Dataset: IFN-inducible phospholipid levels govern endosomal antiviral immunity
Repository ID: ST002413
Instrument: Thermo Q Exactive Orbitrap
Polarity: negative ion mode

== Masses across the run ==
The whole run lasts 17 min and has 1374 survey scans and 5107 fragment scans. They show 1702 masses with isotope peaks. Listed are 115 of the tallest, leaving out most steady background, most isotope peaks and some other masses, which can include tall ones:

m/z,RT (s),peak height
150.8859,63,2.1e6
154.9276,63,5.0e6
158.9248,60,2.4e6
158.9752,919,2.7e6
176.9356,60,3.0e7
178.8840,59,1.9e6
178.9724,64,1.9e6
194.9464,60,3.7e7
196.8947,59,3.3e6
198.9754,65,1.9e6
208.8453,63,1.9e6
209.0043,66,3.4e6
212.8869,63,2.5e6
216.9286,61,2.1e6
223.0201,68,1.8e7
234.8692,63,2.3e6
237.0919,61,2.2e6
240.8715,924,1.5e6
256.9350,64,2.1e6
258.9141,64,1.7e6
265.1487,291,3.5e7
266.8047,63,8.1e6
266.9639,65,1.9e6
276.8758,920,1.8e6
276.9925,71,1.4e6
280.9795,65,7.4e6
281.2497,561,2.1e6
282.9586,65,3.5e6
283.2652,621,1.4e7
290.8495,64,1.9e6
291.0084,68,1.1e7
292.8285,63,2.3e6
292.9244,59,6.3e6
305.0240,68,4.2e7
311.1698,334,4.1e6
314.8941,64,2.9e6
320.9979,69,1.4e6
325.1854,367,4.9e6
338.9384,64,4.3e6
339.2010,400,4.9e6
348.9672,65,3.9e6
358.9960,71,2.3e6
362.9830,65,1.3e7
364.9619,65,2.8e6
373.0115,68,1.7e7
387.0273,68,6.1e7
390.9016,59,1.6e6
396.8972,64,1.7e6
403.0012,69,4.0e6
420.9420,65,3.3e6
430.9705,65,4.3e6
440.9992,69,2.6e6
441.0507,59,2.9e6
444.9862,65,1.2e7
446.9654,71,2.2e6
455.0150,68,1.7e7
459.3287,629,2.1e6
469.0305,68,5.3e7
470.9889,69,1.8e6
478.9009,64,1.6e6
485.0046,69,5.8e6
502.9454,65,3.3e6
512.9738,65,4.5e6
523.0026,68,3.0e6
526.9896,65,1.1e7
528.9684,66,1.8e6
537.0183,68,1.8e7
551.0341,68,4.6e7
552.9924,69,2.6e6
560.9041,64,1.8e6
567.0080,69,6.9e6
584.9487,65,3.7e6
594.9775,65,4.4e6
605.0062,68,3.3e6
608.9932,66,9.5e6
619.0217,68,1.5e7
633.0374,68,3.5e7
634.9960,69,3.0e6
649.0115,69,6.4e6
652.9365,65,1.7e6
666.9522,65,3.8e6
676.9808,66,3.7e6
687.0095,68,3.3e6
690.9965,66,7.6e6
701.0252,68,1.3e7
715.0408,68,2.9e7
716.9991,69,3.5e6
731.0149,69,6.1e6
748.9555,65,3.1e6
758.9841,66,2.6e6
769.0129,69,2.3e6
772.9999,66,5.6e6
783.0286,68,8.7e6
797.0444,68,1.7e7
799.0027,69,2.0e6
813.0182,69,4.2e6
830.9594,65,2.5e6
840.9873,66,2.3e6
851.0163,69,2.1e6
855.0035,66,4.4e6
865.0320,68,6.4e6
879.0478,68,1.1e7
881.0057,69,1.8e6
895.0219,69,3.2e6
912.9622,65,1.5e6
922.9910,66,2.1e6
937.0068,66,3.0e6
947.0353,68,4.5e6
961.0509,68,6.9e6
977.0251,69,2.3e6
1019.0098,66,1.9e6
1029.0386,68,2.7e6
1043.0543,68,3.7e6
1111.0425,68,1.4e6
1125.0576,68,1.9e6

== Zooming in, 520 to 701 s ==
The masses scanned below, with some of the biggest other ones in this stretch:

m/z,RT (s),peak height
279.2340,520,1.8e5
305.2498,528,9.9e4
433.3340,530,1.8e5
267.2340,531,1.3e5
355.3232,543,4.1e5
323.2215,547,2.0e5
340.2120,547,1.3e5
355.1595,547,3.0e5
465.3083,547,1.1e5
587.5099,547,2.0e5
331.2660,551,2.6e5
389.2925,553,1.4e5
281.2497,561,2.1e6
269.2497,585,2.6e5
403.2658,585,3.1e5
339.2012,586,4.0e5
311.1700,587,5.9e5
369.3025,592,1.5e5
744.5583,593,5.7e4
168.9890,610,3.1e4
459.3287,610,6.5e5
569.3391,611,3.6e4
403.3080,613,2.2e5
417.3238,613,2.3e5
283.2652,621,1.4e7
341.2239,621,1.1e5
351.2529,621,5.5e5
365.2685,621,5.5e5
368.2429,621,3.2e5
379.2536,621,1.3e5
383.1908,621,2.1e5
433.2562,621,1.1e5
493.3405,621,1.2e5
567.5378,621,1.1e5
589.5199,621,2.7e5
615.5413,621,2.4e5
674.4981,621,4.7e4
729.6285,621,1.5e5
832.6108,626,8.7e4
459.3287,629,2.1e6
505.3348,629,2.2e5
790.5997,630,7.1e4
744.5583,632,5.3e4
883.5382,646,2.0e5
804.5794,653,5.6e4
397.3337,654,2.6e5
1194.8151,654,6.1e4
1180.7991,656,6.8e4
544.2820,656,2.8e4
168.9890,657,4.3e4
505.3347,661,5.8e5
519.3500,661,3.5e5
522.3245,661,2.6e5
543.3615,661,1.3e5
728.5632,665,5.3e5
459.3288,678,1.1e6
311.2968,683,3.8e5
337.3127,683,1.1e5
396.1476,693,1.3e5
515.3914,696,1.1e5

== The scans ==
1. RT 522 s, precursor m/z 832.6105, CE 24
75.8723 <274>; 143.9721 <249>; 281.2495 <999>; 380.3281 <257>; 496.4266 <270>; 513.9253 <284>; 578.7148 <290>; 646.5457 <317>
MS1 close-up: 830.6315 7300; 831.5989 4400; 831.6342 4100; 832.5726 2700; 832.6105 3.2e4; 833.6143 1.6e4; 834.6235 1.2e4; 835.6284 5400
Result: Tentatively the lipid PC 36:1 (C44H86NO8P, [M+HCOO]-).
Fragment ions:
- 646.5457 C40H72NO5-
- 380.3281 C20H47NO3P-
- 281.2495 C18H33O2-

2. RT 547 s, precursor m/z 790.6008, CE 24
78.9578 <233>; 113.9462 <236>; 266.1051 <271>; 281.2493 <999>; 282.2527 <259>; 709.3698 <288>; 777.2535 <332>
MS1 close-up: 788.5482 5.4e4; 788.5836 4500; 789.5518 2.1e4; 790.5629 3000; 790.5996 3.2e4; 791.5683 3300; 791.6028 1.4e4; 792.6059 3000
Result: Tentative composition C43H85NO9P-.
Fragment ions:
- 281.2493 C18H33O2-
- 266.1051 C13H16NO5-
- 78.9578 O3P-

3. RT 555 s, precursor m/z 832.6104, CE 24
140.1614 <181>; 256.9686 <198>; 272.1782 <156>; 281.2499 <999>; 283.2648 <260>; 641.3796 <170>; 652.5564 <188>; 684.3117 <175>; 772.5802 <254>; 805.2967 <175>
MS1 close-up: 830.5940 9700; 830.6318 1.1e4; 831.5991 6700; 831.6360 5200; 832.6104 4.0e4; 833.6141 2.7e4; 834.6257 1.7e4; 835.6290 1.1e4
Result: [M+HCOO]- of PC 18:0_18:1, C44H86NO8P (rule-based lipid annotation).
Fragment ions:
- 283.2648 C18H35O2-
- 281.2499 C18H33O2-
- 256.9686 C5H6O10P-

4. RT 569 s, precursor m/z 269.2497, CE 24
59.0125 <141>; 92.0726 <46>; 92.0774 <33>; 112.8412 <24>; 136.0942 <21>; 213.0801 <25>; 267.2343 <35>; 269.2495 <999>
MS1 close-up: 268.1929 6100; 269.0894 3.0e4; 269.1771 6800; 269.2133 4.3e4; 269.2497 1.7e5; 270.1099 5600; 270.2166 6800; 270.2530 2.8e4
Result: Ion C17H33O2-, likely [M-H]- of C17H34O2; structure open.

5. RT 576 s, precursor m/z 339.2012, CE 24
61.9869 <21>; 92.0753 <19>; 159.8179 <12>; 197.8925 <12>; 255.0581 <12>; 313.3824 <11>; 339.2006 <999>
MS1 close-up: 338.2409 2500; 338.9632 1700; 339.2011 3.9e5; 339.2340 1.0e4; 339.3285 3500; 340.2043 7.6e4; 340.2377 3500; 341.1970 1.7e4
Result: Tentative composition C19H31O3S-. This scan alone may not settle the call.

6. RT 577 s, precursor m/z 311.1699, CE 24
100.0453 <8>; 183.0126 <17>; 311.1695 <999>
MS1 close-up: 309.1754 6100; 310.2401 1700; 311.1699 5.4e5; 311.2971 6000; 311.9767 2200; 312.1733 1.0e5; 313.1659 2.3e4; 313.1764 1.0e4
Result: Tentative composition C17H27O3S-. This scan alone may not settle the call.
Fragment ions:
- 311.1695 precursor
- 183.0126 C8H7O3S-

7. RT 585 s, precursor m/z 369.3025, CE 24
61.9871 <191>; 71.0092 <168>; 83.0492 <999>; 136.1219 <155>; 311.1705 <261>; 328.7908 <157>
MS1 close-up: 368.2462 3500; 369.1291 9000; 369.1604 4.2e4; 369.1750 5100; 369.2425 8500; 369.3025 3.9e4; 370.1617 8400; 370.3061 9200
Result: The ion is C22H41O4-. Class: Fatty Acyls.
Fragment ions:
- 83.0492 C5H7O-

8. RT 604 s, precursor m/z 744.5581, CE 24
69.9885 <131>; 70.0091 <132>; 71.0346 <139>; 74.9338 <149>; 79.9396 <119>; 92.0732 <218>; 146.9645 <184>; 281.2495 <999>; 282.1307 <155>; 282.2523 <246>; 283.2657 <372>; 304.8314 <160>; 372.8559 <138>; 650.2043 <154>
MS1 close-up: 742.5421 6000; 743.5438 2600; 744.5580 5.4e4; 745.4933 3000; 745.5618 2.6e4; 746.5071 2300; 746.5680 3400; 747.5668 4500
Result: Ion C41H79NO8P-, likely [M-H]- of C41H80NO8P; structure open.

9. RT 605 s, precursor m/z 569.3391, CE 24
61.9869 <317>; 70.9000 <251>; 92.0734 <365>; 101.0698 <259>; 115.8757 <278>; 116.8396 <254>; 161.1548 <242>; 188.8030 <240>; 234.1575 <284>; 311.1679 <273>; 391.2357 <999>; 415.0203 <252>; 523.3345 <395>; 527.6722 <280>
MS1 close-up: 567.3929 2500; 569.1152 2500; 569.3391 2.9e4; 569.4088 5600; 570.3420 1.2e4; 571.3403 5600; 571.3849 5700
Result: Losses from the precursor: CH2O2 to 523.3345.

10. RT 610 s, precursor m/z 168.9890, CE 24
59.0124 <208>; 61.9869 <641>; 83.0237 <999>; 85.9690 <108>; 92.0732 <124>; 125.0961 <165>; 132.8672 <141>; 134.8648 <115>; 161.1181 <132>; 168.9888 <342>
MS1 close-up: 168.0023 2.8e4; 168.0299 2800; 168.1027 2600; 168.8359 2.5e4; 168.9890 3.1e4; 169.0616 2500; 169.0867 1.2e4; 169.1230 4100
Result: Unknown. The spectrum may be mixed.

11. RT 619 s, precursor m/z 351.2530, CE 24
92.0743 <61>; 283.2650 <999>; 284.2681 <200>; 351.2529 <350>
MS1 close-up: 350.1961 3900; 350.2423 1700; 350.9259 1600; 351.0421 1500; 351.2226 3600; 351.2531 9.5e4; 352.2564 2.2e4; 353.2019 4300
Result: The ion is C19H36NaO4-. This ion alone may not settle the call.
Fragment ions:
- 351.2529 precursor
- 283.2650 C18H35O2-

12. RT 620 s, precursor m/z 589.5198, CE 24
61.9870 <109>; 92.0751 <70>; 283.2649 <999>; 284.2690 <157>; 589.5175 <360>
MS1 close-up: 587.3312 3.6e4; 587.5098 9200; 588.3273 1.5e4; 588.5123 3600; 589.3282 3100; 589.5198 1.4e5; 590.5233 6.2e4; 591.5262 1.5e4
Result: The ion is C36H70NaO4-. This ion alone may not settle the call.
Fragment ions:
- 589.5175 precursor
- 283.2649 C18H35O2-

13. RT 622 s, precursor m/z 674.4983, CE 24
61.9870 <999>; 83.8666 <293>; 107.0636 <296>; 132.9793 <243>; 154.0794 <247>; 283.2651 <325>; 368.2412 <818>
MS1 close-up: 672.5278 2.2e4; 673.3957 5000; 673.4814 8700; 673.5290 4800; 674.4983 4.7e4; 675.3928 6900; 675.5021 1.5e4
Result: Candidate ion formulas, none certain: C33H73NO10P-, score 0.30.

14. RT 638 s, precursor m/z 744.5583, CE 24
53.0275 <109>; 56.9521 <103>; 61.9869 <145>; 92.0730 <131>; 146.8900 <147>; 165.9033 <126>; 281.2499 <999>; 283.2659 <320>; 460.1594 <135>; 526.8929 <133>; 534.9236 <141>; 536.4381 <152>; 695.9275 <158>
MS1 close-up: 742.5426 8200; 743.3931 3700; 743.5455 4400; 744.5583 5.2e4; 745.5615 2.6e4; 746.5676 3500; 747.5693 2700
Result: Tentative composition C41H79NO8P-.
Fragment ions:
- 283.2659 C18H35O2-
- 281.2499 C18H33O2-
- 92.0730 C3H10NO2-

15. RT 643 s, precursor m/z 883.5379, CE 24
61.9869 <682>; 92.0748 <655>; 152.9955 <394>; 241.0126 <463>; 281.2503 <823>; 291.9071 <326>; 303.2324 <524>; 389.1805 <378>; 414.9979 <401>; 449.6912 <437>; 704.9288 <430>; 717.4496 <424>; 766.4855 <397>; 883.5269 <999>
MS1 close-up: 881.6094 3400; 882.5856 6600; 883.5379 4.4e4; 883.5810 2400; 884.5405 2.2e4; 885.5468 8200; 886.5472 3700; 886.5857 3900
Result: Lipid: PI 18:1_20:4 (C47H81O13P, [M-H]-). Double-bond positions are not determined.
Fragment ions:
- 883.5269 precursor
- 303.2324 C20H31O2-
- 281.2503 C18H33O2-
- 152.9955 C3H6O5P-

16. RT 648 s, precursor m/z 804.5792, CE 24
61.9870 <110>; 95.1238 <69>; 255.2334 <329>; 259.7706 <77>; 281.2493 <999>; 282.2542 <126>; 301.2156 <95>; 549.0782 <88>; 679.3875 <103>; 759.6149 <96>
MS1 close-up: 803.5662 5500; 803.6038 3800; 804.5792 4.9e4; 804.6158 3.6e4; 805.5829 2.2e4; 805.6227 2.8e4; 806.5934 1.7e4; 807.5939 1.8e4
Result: The ion is C43H83NO10P-. Class: Glycerophospholipids.
Fragment ions:
- 301.2156 C20H29O2-
- 281.2493 C18H33O2-
- 255.2334 C16H31O2-

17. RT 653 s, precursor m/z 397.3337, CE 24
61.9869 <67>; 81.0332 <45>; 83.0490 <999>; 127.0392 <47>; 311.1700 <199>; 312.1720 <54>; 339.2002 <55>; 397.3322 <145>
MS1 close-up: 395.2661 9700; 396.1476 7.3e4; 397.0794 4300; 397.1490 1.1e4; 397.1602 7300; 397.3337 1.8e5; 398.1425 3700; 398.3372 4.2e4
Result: Ion C24H45O4-, likely [M-H]- of C24H46O4; structure open. Class: Fatty Acyls.
Fragment ions:
- 397.3322 precursor
- 127.0392 C6H7O3-
- 83.0490 C5H7O-
Chance of each structure for C24H46O4 [M-H]-:
- 6-octadecoxy-6-oxohexanoic acid, CCCCCCCCCCCCCCCCCCOC(=O)CCCCC(=O)O: 10%
- 6-(16-methylheptadecoxy)-6-oxohexanoic acid, CC(C)CCCCCCCCCCCCCCCOC(=O)CCCCC(=O)O: 6%
- 6-(2-hexyldodecoxy)-6-oxohexanoic acid, CCCCCCCCCCC(CCCCCC)COC(=O)CCCCC(=O)O: 3%
- CC(CCC(COC(=O)CCCCC(=O)O)C(C)CC(C)(C)C)CC(C)(C)C: 3%
- none of these: 78%

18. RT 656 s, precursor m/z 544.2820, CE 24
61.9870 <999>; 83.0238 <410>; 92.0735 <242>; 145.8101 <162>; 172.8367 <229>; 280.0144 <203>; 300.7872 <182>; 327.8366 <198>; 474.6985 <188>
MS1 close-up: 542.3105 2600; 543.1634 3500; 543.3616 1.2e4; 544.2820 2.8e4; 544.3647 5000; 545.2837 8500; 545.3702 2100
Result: Not annotated.

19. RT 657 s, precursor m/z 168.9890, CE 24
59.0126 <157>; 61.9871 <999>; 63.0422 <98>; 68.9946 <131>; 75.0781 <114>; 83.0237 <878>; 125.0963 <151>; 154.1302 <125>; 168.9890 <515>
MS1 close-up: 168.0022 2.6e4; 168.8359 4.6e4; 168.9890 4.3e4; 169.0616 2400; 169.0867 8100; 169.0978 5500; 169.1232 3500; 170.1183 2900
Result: Unassigned. The spectrum may be mixed.

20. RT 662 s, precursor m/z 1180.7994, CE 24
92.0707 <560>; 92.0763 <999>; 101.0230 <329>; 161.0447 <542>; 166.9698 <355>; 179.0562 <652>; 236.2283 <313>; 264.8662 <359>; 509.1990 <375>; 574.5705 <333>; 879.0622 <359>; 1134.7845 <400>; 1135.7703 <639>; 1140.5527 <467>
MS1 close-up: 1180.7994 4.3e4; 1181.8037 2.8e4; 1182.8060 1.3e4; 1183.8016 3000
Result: Tentative composition C61H114NO20-.
Fragment ions:
- 1135.7703 C60H111O19-
- 1134.7845 C60H112NO18-
- 509.1990 C32H29O6-
- 179.0562 C6H11O6-
- 161.0447 C6H9O5-
- 92.0707 C3H10NO2-

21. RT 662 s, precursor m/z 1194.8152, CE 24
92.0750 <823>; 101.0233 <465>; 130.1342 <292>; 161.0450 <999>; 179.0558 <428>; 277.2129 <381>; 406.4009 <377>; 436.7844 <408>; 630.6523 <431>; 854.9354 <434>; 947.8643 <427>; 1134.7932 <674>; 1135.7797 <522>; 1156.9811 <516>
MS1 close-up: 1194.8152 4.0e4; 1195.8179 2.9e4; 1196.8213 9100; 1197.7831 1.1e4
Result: Tentative composition C62H116NO20-. This scan alone may not settle the call. Much of the strong signal is not assigned to this ion.

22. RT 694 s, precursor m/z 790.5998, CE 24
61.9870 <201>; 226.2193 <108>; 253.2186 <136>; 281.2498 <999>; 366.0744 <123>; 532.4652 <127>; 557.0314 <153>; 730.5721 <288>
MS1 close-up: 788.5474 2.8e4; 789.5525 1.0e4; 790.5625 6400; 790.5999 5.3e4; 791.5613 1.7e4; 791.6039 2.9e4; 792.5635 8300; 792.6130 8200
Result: Tentative composition C43H85NO9P-.
Fragment ions:
- 730.5721 C41H81NO7P-
- 281.2498 C18H33O2-
- 253.2186 C16H29O2-
- 226.2193 C14H28NO-

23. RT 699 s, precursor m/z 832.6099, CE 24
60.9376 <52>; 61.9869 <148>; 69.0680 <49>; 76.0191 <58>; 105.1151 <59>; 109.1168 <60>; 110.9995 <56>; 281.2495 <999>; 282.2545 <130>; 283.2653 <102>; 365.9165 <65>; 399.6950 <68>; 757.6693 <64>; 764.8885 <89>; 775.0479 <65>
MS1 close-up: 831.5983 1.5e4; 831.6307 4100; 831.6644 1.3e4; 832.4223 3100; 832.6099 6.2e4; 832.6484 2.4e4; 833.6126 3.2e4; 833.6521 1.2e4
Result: The ion is C45H87NO10P-. Class: Glycerophospholipids.
Fragment ions:
- 283.2653 C18H35O2-
- 281.2495 C18H33O2-

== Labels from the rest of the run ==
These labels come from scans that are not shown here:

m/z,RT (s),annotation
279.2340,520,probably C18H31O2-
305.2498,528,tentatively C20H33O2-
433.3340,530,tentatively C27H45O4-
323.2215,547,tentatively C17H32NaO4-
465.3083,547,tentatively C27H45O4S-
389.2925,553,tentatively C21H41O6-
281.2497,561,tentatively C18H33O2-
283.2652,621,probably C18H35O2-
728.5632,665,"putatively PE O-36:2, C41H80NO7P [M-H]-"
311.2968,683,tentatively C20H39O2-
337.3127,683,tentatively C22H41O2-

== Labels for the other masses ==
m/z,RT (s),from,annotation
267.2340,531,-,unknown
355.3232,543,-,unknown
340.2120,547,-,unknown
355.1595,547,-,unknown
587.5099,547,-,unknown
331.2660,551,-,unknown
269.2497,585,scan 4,probably C17H34O2 [M-H]-
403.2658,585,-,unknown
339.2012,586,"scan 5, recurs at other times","tentatively C19H31O3S- (perhaps background, or a peak's tail)"
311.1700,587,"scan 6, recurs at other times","tentatively C17H27O3S- (perhaps background, or a peak's tail)"
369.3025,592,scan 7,C22H41O4-
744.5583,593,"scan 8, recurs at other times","probably C41H80NO8P [M-H]- (perhaps background, or a peak's tail)"
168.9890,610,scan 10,unknown
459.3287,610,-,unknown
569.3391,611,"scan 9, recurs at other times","unknown (perhaps background, or a peak's tail)"
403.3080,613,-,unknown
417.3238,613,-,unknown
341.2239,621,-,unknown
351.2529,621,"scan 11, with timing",probably [M-H+HCOONa]- of the molecule that gives 283.2652 (C18H36O2)
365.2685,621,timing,probably [M-H+CH3COONa]- of the molecule that gives 283.2652 (C18H36O2)
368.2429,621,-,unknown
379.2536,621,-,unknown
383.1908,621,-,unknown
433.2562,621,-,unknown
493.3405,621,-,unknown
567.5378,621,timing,probably [2M-H]- of the molecule that gives 283.2652 (C18H36O2)
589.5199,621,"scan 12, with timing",probably [2M+Na-2H]- of the molecule that gives 283.2652 (C18H36O2)
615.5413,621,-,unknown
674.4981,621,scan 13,unknown
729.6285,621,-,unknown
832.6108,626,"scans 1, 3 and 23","PC 18:0_18:1, C44H86NO8P [M+HCOO]-"
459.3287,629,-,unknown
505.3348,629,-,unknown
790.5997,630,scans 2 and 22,tentatively C43H85NO9P-
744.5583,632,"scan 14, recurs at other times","tentatively C41H79NO8P- (perhaps background, or a peak's tail)"
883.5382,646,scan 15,"PI 18:1_20:4, C47H81O13P [M-H]-"
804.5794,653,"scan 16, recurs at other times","C43H83NO10P- (perhaps background, or a peak's tail)"
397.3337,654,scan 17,probably C24H46O4 [M-H]-
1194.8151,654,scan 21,tentatively C62H116NO20- (the spectrum may be mixed)
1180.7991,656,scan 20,tentatively C61H114NO20-
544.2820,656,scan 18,unknown
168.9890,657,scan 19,unknown
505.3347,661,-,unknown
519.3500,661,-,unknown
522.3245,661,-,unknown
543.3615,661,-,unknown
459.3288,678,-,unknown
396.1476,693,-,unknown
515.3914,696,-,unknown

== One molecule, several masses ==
- At 621 s, 5 masses probably come from one molecule, C18H36O2: 283.2652 [M-H]-, 351.2529 [M-H+HCOONa]-, 365.2685 [M-H+CH3COONa]-, 567.5378 [2M-H]- and 589.5199 [2M+Na-2H]-.